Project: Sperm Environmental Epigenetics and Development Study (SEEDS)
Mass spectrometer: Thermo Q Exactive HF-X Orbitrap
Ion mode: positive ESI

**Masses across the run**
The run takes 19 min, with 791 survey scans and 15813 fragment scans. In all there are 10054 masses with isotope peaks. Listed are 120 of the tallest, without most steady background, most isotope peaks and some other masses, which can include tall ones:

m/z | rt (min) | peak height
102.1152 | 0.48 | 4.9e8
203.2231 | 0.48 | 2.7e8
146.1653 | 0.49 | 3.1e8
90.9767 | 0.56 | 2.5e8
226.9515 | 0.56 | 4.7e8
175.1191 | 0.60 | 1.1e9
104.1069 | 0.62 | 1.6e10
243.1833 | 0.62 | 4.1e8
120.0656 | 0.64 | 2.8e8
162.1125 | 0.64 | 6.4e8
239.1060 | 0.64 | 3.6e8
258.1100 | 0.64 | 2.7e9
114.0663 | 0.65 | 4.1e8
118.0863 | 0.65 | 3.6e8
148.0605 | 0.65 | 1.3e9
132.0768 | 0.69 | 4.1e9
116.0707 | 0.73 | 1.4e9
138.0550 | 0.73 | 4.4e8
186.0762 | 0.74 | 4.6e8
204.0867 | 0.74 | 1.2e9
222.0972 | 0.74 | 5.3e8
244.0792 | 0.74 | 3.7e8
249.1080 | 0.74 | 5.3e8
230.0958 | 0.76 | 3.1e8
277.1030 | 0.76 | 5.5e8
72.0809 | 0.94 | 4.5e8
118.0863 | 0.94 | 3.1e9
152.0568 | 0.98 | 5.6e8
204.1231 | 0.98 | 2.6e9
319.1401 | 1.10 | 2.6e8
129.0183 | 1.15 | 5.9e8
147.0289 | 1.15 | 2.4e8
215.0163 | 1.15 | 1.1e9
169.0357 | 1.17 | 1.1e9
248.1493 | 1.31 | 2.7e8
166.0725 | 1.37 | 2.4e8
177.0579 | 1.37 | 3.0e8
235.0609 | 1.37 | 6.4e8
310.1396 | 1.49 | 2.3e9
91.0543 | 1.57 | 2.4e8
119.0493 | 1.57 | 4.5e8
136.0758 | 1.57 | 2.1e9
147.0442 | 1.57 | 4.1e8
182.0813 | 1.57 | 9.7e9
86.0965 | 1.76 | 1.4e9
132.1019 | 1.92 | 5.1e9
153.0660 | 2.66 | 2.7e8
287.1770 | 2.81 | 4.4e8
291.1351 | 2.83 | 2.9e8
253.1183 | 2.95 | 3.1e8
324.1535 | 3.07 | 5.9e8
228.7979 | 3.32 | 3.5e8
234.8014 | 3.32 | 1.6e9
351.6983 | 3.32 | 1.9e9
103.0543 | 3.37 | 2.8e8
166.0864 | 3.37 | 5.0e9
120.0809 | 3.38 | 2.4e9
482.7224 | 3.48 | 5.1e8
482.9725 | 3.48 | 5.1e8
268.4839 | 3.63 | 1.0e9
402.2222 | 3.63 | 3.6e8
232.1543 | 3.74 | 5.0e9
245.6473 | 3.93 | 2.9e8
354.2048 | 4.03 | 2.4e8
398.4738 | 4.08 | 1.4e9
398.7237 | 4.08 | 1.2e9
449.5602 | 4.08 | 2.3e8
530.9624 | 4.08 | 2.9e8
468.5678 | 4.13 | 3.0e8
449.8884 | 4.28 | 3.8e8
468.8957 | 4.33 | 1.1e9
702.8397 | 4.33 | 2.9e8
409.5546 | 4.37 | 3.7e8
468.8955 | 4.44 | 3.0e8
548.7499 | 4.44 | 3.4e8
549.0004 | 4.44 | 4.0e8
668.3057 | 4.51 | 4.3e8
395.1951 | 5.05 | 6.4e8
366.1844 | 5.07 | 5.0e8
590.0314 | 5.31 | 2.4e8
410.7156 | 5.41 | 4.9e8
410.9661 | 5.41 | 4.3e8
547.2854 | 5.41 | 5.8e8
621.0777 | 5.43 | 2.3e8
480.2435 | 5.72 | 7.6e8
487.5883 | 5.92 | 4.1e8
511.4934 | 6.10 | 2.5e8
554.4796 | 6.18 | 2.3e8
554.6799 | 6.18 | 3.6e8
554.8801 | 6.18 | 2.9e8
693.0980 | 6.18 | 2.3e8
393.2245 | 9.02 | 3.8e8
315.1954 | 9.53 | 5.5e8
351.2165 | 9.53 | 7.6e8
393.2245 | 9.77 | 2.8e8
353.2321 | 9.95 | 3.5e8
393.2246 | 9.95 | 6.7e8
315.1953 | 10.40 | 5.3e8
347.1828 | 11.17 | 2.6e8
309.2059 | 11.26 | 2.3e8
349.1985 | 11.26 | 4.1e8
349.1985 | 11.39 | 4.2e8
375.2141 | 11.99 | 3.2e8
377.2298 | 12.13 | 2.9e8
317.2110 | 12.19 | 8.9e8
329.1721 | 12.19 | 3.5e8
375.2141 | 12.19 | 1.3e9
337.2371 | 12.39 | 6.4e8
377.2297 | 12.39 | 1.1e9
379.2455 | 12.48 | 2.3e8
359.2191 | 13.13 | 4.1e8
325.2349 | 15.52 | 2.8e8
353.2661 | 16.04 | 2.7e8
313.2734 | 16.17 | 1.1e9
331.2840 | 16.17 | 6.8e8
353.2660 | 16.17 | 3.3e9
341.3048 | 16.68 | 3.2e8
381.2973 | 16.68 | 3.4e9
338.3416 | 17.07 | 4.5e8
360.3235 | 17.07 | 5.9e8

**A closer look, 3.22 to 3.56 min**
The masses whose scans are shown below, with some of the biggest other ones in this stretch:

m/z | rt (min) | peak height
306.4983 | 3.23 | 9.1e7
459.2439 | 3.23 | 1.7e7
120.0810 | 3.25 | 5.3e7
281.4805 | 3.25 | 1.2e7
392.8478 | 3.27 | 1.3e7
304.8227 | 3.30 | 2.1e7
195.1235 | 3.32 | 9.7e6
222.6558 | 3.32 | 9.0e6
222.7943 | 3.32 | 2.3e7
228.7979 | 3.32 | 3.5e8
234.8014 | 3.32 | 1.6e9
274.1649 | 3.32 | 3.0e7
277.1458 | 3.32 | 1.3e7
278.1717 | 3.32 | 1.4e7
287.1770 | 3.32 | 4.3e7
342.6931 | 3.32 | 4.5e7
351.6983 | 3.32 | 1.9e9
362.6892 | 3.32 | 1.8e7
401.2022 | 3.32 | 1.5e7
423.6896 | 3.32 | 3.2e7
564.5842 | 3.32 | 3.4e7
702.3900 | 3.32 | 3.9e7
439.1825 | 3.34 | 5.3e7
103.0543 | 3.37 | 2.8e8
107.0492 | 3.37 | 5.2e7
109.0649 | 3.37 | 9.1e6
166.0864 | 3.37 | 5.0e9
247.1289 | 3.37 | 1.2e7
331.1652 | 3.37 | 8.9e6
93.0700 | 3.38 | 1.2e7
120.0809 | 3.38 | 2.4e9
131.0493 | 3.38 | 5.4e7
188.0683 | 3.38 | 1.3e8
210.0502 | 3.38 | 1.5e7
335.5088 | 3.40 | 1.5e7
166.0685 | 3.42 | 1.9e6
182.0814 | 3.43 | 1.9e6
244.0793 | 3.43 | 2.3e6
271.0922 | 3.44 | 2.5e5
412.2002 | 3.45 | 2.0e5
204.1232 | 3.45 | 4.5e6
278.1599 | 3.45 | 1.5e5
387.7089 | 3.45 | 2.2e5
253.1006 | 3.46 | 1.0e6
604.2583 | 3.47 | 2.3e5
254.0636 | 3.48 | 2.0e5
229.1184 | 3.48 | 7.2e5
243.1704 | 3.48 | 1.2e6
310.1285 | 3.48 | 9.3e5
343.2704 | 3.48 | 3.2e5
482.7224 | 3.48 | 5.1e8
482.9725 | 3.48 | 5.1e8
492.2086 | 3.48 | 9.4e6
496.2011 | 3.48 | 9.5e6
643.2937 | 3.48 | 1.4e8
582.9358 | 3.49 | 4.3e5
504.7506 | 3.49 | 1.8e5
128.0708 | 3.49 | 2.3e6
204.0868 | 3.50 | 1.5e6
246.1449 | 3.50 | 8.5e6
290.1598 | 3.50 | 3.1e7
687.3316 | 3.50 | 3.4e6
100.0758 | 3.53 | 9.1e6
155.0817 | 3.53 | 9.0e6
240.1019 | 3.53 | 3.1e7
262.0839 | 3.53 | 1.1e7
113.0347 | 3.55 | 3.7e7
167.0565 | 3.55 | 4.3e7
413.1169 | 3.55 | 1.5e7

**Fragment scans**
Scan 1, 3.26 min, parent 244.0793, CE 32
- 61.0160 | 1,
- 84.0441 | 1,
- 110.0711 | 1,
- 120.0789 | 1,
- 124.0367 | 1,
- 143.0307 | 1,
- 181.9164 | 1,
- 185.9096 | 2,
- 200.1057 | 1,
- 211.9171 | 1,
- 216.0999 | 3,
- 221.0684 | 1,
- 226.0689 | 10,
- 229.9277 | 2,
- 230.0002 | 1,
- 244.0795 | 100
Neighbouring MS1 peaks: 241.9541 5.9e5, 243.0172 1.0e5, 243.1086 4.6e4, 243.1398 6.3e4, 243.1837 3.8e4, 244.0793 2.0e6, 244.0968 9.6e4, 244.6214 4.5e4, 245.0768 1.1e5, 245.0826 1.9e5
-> Likely formula C8H15NO6 ([M+Na]+, ion C8H15NNaO6+). Class: Organooxygen compounds.
Fragment ions: m/z 244.0795 C8H15NNaO6+ precursor; m/z 226.0689 C8H13NNaO5+ loss of H2O; m/z 143.0307 C4H8NaO4+; m/z 124.0367 C4H7NNaO2+; m/z 120.0789 C6H11NNa+; m/z 84.0441 C4H6NO+

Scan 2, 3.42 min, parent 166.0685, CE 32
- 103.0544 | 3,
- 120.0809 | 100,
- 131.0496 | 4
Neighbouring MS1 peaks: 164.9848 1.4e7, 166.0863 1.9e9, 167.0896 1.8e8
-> Ion formula C9H12NS+; adduct and structure open.
Fragment ions: m/z 120.0809 C8H10N+ loss of CH2S

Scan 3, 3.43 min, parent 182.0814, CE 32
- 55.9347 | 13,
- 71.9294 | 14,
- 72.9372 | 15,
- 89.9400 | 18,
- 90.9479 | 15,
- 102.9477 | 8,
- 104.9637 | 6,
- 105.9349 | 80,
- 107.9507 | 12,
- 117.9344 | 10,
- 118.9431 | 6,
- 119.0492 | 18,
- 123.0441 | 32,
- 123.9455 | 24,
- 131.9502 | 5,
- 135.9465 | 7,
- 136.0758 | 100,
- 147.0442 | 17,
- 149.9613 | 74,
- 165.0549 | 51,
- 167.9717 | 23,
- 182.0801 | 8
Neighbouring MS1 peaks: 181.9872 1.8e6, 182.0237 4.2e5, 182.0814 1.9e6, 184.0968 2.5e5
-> Ion formula probably C9H12NO3+. This spectrum alone may not be enough to confirm it. Much of the strong signal is not assigned to this ion. The spectrum may be mixed.

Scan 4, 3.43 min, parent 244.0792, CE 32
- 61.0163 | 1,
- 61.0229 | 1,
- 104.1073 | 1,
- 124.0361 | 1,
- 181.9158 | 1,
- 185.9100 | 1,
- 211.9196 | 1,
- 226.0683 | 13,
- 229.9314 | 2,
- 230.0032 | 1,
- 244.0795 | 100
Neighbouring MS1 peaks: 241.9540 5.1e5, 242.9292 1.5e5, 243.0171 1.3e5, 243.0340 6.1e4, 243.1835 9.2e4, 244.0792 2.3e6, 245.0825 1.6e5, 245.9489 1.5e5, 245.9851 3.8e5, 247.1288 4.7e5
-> Likely formula C8H15NO6 ([M+Na]+, ion C8H15NNaO6+). Class: Organooxygen compounds.
Fragment ions: m/z 244.0795 C8H15NNaO6+ precursor; m/z 226.0683 C8H13NNaO5+ loss of H2O; m/z 124.0361 C4H7NNaO2+; m/z 104.1073 C5H14NO+

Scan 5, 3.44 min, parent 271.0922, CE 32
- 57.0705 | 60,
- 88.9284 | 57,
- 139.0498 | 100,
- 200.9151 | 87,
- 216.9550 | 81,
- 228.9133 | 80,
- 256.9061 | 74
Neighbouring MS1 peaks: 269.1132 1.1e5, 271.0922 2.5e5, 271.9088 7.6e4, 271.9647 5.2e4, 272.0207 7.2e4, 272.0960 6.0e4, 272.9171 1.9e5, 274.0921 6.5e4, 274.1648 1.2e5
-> Ion formula C11H15N2O6+; adduct and structure open. This scan alone may not settle the call.

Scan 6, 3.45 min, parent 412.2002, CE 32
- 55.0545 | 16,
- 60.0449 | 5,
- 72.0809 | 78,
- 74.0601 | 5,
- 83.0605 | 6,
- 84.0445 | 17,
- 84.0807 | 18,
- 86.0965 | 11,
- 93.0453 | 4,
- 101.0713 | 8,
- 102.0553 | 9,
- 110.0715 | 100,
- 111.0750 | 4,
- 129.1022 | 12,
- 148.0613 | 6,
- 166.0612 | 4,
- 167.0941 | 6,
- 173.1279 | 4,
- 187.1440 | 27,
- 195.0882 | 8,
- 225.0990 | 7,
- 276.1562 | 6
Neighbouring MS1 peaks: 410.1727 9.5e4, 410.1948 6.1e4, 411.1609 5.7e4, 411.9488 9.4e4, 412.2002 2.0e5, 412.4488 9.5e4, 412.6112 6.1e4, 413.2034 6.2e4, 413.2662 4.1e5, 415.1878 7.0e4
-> Low-mass fragments fit 129.1022 C6H13N2O+, 110.0715 C5H8N3+, 102.0553 C4H8NO2+, 101.0713 C4H9N2O+, 86.0965 C5H12N+, 84.0807 C5H10N+, 84.0445 C4H6NO+, 83.0605 C4H7N2+, 72.0809 C4H10N+, 55.0545 C4H7+. The spectrum may be mixed.

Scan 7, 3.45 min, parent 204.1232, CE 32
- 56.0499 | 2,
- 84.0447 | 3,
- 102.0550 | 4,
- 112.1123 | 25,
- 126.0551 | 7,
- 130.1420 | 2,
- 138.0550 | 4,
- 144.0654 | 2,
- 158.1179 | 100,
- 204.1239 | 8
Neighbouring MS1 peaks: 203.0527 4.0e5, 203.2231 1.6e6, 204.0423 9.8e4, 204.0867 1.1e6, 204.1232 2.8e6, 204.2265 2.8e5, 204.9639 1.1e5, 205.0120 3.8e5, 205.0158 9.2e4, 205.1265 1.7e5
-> Ion formula C9H18NO4+; adduct and structure open. Class: Carboxylic acids and derivatives.
Fragment ions: m/z 204.1239 C9H18NO4+ precursor; m/z 158.1179 C8H16NO2+ loss of CH2O2; m/z 126.0551 C6H8NO2+; m/z 112.1123 C7H14N+ loss of C2H4O4; m/z 102.0550 C4H8NO2+

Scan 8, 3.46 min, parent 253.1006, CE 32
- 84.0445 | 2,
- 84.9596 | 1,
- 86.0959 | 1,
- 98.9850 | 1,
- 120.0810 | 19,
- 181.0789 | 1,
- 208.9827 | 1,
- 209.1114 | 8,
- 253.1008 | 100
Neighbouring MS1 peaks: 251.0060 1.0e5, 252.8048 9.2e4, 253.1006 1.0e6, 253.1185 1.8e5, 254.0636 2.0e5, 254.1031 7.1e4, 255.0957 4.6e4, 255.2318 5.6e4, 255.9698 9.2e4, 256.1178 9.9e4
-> Ion formula probably C12H17N2O2S+.
Chance of each structure for C12H16N2O2S [M+H]+: CN(C)c1ccc(C2NC(C(=O)O)CS2)cc1 (13%); none of these (87%)
Fragment ions: m/z 253.1008 C12H17N2O2S+ precursor; m/z 209.1114 C11H17N2S+ loss of CO2; m/z 120.0810 C8H10N+; m/z 84.0445 C4H6NO+

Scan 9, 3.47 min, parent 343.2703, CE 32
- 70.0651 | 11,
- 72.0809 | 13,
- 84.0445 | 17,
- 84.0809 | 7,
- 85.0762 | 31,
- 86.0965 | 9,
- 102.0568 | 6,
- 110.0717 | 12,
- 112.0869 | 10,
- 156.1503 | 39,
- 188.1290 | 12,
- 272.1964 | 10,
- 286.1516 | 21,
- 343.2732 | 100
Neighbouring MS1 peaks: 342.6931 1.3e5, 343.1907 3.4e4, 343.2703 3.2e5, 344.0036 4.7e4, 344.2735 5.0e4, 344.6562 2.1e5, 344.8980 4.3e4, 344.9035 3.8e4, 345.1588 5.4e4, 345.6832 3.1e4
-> Low-mass fragments fit 112.0869 C5H10N3+, 110.0717 C5H8N3+, 86.0965 C5H12N+, 85.0762 C4H9N2+, 84.0809 C5H10N+, 84.0445 C4H6NO+, 72.0809 C4H10N+, 70.0651 C4H8N+.

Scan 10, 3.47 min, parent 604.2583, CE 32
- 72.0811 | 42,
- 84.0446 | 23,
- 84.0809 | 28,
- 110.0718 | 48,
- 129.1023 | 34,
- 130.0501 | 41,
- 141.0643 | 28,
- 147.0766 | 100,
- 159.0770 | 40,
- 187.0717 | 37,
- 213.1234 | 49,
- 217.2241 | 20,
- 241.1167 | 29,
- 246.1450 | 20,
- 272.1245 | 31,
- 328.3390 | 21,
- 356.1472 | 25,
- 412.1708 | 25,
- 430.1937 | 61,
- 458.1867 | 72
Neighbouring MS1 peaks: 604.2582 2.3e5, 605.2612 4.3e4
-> Likely formula C23H37N7O12 ([M+H]+, ion C23H38N7O12+). Class: Polypeptides.
Fragment ions: m/z 356.1472 C17H24O8+•; m/z 272.1245 C11H18N3O5+; m/z 246.1450 C10H20N3O4+; m/z 213.1234 C10H17N2O3+; m/z 187.0717 C7H11N2O4+; m/z 159.0770 C6H11N2O3+; m/z 147.0766 C5H11N2O3+; m/z 130.0501 C5H8NO3+; m/z 129.1023 C6H13N2O+; m/z 110.0718 C5H8N3+; m/z 84.0809 C5H10N+; m/z 84.0446 C4H6NO+; m/z 72.0811 C4H10N+

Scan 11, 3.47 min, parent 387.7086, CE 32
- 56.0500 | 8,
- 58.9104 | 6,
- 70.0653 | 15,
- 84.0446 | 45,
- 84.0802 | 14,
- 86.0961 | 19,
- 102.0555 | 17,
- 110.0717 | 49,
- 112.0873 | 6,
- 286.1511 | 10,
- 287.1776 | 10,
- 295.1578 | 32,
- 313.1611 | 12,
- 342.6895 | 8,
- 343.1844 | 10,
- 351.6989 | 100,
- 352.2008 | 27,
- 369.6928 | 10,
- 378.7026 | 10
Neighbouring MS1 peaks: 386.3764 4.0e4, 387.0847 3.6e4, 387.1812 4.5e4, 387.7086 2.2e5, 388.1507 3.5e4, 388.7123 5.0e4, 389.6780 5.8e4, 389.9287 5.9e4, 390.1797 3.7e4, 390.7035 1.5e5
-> Low-mass fragments fit 112.0873 C5H10N3+, 110.0717 C5H8N3+, 102.0555 C4H8NO2+, 86.0961 C5H12N+, 84.0446 C4H6NO+, 70.0653 C4H8N+, 56.0500 C3H6N+.

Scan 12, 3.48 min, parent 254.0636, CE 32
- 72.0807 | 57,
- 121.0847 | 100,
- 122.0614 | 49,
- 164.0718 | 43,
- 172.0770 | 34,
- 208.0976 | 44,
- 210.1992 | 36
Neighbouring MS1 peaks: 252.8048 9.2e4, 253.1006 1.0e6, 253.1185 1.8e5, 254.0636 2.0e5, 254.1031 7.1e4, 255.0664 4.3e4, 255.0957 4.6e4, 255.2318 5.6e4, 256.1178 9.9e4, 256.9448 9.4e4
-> Ion formula C9H13NNaO6+; adduct and structure open. Another ion of the same compound would help confirm this.

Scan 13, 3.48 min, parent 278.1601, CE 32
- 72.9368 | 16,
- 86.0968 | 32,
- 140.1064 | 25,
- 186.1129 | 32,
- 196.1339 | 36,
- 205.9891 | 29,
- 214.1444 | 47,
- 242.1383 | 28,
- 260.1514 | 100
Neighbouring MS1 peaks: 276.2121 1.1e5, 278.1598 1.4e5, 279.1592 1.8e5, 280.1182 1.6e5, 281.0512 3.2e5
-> Ion formula probably C12H24NO6+.
Chance of each structure for C12H23NO6 [M+H]+: O=C(O)CCCCCN1CC(O)C(O)C(O)C1CO (7%); CC(C)CC(NCC(=O)CC(O)C(O)CO)C(=O)O (in silico) (5%); CC(C)(CNC(=O)C(O)C(C)(C)CO)C(O)C(=O)O (4%); none of these (84%)
Fragment ions: m/z 242.1383 C12H20NO4+ loss of 2 H2O; m/z 214.1444 C11H20NO3+ loss of CH2O2 + H2O; m/z 196.1339 C11H18NO2+; m/z 186.1129 C9H16NO3+ loss of C3H8O3; m/z 140.1064 C8H14NO+; m/z 86.0968 C5H12N+

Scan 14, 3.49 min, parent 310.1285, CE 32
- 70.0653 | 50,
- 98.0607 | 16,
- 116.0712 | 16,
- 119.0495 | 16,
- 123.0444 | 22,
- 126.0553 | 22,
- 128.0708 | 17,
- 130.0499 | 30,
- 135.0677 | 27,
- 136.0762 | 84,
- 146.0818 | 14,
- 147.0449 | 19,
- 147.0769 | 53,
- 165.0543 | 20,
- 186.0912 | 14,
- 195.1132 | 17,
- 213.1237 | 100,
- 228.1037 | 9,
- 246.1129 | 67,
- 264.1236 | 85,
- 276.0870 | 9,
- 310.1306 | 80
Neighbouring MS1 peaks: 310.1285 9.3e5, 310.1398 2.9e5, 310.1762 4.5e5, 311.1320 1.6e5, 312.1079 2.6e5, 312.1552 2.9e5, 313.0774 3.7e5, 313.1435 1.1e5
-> Likely formula C15H19NO6 ([M+H]+, ion C15H20NO6+). Class: Carboxylic acids and derivatives.
Fragment ions: m/z 310.1306 C15H20NO6+ precursor; m/z 276.0870 C14H14NO5+; m/z 264.1236 C14H18NO4+ loss of CH2O2; m/z 246.1129 C14H16NO3+ loss of CH2O2 + H2O; m/z 186.0912 C12H12NO+; m/z 165.0543 C9H9O3+; m/z 147.0449 C9H7O2+; m/z 146.0818 C6H12NO3+; m/z 136.0762 C8H10NO+; m/z 135.0677 C8H9NO+•; m/z 130.0499 C5H8NO3+; m/z 128.0708 C6H10NO2+; m/z 126.0553 C6H8NO2+; m/z 123.0444 C7H7O2+; m/z 119.0495 C8H7O+; m/z 116.0712 C5H10NO2+; m/z 98.0607 C5H8NO+; m/z 70.0653 C4H8N+

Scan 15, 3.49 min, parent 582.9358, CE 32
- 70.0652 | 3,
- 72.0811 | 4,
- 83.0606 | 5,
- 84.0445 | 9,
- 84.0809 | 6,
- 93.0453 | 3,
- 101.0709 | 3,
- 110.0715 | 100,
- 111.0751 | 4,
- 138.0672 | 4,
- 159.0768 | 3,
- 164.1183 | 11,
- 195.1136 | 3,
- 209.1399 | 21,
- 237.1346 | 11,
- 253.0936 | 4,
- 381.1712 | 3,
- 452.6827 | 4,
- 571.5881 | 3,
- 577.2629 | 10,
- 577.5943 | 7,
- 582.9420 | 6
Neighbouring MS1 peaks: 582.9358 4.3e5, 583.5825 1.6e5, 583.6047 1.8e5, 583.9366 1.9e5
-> Low-mass fragments fit 164.1183 C9H14N3+, 110.0715 C5H8N3+, 84.0809 C5H10N+, 84.0445 C4H6NO+.

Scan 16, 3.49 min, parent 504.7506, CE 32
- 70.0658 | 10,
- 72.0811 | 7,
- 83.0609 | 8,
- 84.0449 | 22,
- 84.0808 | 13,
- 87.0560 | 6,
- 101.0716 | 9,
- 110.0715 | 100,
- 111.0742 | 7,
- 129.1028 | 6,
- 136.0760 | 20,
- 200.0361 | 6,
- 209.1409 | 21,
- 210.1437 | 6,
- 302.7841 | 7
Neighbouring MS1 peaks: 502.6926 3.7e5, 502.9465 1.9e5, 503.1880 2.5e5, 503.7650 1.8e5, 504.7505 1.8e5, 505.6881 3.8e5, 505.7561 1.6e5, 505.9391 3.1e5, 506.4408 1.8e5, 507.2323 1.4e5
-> Low-mass fragments fit 136.0760 C8H10NO+, 129.1028 C6H13N2O+, 110.0715 C5H8N3+, 101.0716 C4H9N2O+, 84.0808 C5H10N+, 84.0449 C4H6NO+, 83.0609 C4H7N2+, 72.0811 C4H10N+.

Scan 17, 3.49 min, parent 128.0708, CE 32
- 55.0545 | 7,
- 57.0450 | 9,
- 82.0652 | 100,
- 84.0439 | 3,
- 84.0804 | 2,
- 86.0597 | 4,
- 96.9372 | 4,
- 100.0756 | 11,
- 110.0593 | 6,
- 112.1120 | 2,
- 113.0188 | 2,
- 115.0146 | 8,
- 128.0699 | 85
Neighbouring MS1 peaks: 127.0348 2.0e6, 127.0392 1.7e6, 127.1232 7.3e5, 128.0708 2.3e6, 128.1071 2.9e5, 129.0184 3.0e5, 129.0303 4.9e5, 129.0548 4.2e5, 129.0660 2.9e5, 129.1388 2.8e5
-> Ion formula C6H10NO2+; adduct and structure open. Class: Carboxylic acids and derivatives. May be an in-source fragment.
Fragment ions: m/z 128.0699 C6H10NO2+ precursor; m/z 110.0593 C6H8NO+ loss of H2O; m/z 100.0756 C5H10NO+ loss of CO; m/z 82.0652 C5H8N+ loss of CH2O2; m/z 55.0545 C4H7+ loss of C2H3NO2

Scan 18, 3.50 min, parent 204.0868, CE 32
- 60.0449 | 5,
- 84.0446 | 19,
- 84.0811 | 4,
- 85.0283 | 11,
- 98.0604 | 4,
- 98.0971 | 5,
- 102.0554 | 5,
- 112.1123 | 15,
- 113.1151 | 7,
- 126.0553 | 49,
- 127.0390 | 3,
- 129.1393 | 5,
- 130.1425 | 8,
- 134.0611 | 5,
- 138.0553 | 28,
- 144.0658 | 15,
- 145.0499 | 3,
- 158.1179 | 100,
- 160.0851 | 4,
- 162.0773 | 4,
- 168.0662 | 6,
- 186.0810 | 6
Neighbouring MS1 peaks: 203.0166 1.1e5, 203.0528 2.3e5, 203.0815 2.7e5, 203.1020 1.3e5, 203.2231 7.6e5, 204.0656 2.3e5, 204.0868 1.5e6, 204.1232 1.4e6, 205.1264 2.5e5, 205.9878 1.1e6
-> Ion formula C8H14NO5+; adduct and structure open. Class: Organooxygen compounds. This scan alone may not settle the call. The spectrum may be mixed.
Fragment ions: m/z 168.0662 C8H10NO3+ loss of 2 H2O; m/z 144.0658 C6H10NO3+ loss of C2H4O2; m/z 138.0553 C7H8NO2+; m/z 126.0553 C6H8NO2+ loss of C2H6O3; m/z 102.0554 C4H8NO2+; m/z 98.0971 C6H12N+; m/z 98.0604 C5H8NO+; m/z 85.0283 C4H5O2+; m/z 84.0446 C4H6NO+; m/z 60.0449 C2H6NO+

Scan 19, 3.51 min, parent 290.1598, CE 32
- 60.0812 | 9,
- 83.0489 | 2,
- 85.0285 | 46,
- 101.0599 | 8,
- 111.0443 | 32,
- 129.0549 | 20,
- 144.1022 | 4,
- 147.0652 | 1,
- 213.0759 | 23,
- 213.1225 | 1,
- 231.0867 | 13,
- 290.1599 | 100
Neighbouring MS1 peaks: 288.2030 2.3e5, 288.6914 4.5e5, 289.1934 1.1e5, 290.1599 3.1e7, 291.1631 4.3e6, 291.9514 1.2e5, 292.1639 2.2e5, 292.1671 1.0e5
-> C13H23NO6, seen as [M+H]+: CAR 6:1;O2. The places of the oxygens and of any double bond are not determined. (acylcarnitine).
Fragment ions: m/z 290.1599 C13H24NO6+ precursor; m/z 231.0867 C10H15O6+ loss of C3H9N; m/z 213.0759 C10H13O5+; m/z 144.1022 C7H14NO2+; m/z 129.0549 C6H9O3+; m/z 111.0443 C6H7O2+; m/z 101.0599 C5H9O2+; m/z 85.0285 C4H5O2+; m/z 83.0489 C5H7O+; m/z 60.0812 C3H10N+

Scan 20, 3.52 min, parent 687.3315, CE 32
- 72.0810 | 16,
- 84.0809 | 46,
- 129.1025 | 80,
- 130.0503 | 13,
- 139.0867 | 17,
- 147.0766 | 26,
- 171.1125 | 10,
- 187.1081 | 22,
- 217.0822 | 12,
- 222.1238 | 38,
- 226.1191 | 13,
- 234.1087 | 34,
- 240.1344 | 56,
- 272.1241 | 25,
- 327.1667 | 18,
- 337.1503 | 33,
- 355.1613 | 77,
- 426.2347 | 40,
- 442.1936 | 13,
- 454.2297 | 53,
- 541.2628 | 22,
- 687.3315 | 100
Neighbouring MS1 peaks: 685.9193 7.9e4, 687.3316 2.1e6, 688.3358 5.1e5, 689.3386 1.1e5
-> Ion formula C28H47N8O12+; adduct and structure open.
Fragment ions: m/z 687.3315 C28H47N8O12+ precursor; m/z 541.2628 C23H37N6O9+; m/z 327.1667 C14H23N4O5+; m/z 272.1241 C11H18N3O5+; m/z 240.1344 C11H18N3O3+; m/z 234.1087 C8H16N3O5+; m/z 226.1191 C10H16N3O3+; m/z 222.1238 C11H16N3O2+; m/z 217.0822 C8H13N2O5+; m/z 187.1081 C8H15N2O3+; m/z 171.1125 C8H15N2O2+; m/z 147.0766 C5H11N2O3+; m/z 139.0867 C7H11N2O+; m/z 130.0503 C5H8NO3+; m/z 129.1025 C6H13N2O+; m/z 84.0809 C5H10N+; m/z 72.0810 C4H10N+

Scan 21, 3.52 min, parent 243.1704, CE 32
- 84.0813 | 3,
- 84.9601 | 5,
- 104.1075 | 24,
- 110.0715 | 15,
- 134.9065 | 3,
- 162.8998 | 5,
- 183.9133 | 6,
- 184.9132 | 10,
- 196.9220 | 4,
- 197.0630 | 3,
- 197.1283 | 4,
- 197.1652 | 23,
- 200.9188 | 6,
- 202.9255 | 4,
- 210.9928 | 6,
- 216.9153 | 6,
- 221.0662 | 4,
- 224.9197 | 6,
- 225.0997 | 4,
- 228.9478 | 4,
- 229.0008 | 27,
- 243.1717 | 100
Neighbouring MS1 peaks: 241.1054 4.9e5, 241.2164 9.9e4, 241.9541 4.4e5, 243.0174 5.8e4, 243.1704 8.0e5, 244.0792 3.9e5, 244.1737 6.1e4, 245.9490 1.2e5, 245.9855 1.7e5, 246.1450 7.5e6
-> Ion formula probably C12H23N2O3+. Another ion of the same compound would help confirm this.

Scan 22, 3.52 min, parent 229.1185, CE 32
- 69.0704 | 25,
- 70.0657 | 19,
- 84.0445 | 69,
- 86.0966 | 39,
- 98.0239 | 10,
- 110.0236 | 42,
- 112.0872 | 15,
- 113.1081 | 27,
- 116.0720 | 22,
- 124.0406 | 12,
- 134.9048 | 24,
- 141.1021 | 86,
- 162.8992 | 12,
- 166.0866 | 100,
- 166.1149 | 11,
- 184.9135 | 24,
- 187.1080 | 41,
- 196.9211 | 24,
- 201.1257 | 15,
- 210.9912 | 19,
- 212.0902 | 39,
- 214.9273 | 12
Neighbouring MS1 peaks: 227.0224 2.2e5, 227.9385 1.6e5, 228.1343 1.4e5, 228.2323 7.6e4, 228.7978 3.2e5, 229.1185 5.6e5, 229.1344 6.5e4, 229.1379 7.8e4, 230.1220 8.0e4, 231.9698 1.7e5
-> Ion formula C10H17N2O4+; adduct and structure open.
Fragment ions: m/z 187.1080 C8H15N2O3+ loss of C2H2O; m/z 166.0866 C9H12NO2+ loss of CH5NO2; m/z 141.1021 C7H13N2O+ loss of C3H4O3; m/z 113.1081 C6H13N2+; m/z 110.0236 C5H4NO2+; m/z 98.0239 C4H4NO2+; m/z 86.0966 C5H12N+; m/z 84.0445 C4H6NO+; m/z 70.0657 C4H8N+; m/z 69.0704 C5H9+

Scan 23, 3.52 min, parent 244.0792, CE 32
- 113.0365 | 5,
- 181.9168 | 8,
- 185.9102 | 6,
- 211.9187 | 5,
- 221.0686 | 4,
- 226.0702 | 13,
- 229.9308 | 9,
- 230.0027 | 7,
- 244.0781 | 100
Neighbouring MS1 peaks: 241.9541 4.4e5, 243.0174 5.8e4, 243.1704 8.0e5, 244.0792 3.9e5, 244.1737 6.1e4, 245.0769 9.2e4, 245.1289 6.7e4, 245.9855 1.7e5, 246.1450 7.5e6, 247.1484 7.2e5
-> Ion formula C8H15NNaO6+; adduct and structure open.

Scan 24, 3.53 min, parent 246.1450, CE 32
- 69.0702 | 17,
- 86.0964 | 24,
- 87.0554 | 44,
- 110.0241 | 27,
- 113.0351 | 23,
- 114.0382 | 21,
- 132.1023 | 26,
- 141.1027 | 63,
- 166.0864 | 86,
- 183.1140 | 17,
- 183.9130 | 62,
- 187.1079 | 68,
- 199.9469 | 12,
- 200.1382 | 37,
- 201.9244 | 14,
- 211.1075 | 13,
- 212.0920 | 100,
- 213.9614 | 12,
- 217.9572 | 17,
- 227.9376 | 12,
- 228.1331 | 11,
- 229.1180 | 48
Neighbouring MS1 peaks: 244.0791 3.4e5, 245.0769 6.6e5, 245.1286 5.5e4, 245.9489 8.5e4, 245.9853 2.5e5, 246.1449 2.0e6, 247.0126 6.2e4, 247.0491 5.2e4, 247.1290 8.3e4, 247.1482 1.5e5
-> Likely formula C10H19N3O4 ([M+H]+, ion C10H20N3O4+). Class: Carboxylic acids and derivatives.
Fragment ions: m/z 229.1180 C10H17N2O4+ loss of NH3; m/z 211.1075 C10H15N2O3+ loss of H2O + NH3; m/z 187.1079 C8H15N2O3+ loss of C2H5NO; m/z 183.1140 C9H15N2O2+ loss of CH5NO2; m/z 166.0864 C9H12NO2+; m/z 141.1027 C7H13N2O+; m/z 132.1023 C6H14NO2+; m/z 113.0351 C4H5N2O2+; m/z 110.0241 C5H4NO2+; m/z 87.0554 C3H7N2O+; m/z 86.0964 C5H12N+; m/z 69.0702 C5H9+

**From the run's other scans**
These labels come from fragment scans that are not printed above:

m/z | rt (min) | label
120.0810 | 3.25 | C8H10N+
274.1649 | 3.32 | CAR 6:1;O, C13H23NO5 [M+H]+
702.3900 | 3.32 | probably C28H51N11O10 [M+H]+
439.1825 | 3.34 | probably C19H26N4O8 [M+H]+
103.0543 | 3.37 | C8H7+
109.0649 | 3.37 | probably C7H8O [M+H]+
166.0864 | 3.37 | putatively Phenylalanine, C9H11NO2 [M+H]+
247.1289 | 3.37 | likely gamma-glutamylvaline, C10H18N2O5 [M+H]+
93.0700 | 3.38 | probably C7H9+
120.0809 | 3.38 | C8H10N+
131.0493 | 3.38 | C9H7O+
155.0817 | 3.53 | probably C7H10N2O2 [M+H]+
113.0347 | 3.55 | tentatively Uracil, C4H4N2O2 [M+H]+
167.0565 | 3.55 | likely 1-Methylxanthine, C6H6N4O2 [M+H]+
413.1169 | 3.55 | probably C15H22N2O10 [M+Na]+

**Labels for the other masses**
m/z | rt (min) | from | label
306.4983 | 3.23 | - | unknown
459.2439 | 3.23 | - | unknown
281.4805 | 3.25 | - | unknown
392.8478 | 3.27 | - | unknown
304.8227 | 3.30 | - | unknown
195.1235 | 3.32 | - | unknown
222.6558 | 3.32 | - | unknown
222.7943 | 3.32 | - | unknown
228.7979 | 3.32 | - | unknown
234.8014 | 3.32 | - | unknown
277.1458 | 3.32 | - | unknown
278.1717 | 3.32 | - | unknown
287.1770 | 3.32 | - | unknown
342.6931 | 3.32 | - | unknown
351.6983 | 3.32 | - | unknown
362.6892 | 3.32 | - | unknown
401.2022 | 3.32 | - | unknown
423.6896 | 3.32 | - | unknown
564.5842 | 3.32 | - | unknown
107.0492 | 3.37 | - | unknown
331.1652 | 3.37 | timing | probably [2M+H]+ of the molecule that gives 166.0864 (putatively Phenylalanine)
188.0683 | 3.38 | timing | probably [M+Na]+ of the molecule that gives 166.0864 (putatively Phenylalanine)
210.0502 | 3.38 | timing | probably [M+2Na-H]+ of the molecule that gives 166.0864 (putatively Phenylalanine)
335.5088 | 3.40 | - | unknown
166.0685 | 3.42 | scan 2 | C9H12NS+
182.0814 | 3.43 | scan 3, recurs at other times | tentatively C9H12NO3+ (the spectrum may be mixed) (perhaps background, or a peak's tail)
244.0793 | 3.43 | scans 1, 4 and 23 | probably C8H15NO6 [M+Na]+
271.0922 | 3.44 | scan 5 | probably C11H15N2O6+
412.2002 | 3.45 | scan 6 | unknown
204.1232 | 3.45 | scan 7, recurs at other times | C9H18NO4+ (perhaps background, or a peak's tail)
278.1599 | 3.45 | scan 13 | tentatively C12H24NO6+
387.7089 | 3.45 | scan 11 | unknown
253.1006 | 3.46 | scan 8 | tentatively C12H17N2O2S+
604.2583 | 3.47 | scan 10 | probably C23H37N7O12 [M+H]+
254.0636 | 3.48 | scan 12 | probably C9H13NNaO6+
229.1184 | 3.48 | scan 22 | C10H17N2O4+
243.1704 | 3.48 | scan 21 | tentatively C12H23N2O3+
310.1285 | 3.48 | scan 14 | probably C15H19NO6 [M+H]+
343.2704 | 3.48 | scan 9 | unknown
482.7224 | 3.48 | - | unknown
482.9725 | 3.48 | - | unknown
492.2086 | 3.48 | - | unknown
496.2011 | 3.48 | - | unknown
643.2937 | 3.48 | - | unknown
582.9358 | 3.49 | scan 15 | unknown
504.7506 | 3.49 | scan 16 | unknown
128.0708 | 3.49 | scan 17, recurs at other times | C6H10NO2+ (perhaps background, or a peak's tail)
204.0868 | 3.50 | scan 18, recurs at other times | probably C8H14NO5+ (the spectrum may be mixed) (perhaps background, or a peak's tail)
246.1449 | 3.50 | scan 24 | probably C10H19N3O4 [M+H]+
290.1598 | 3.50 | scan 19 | putatively CAR 6:1;O2, C13H23NO6 [M+H]+
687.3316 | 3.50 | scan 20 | C28H47N8O12+
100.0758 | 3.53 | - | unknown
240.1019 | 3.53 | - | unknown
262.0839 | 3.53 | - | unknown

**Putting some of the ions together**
- At 3.37 min, 4 masses probably come from one molecule, putatively Phenylalanine (C9H11NO2): 166.0864 [M+H]+, 188.0683 [M+Na]+, 210.0502 [M+2Na-H]+ and 331.1652 [2M+H]+.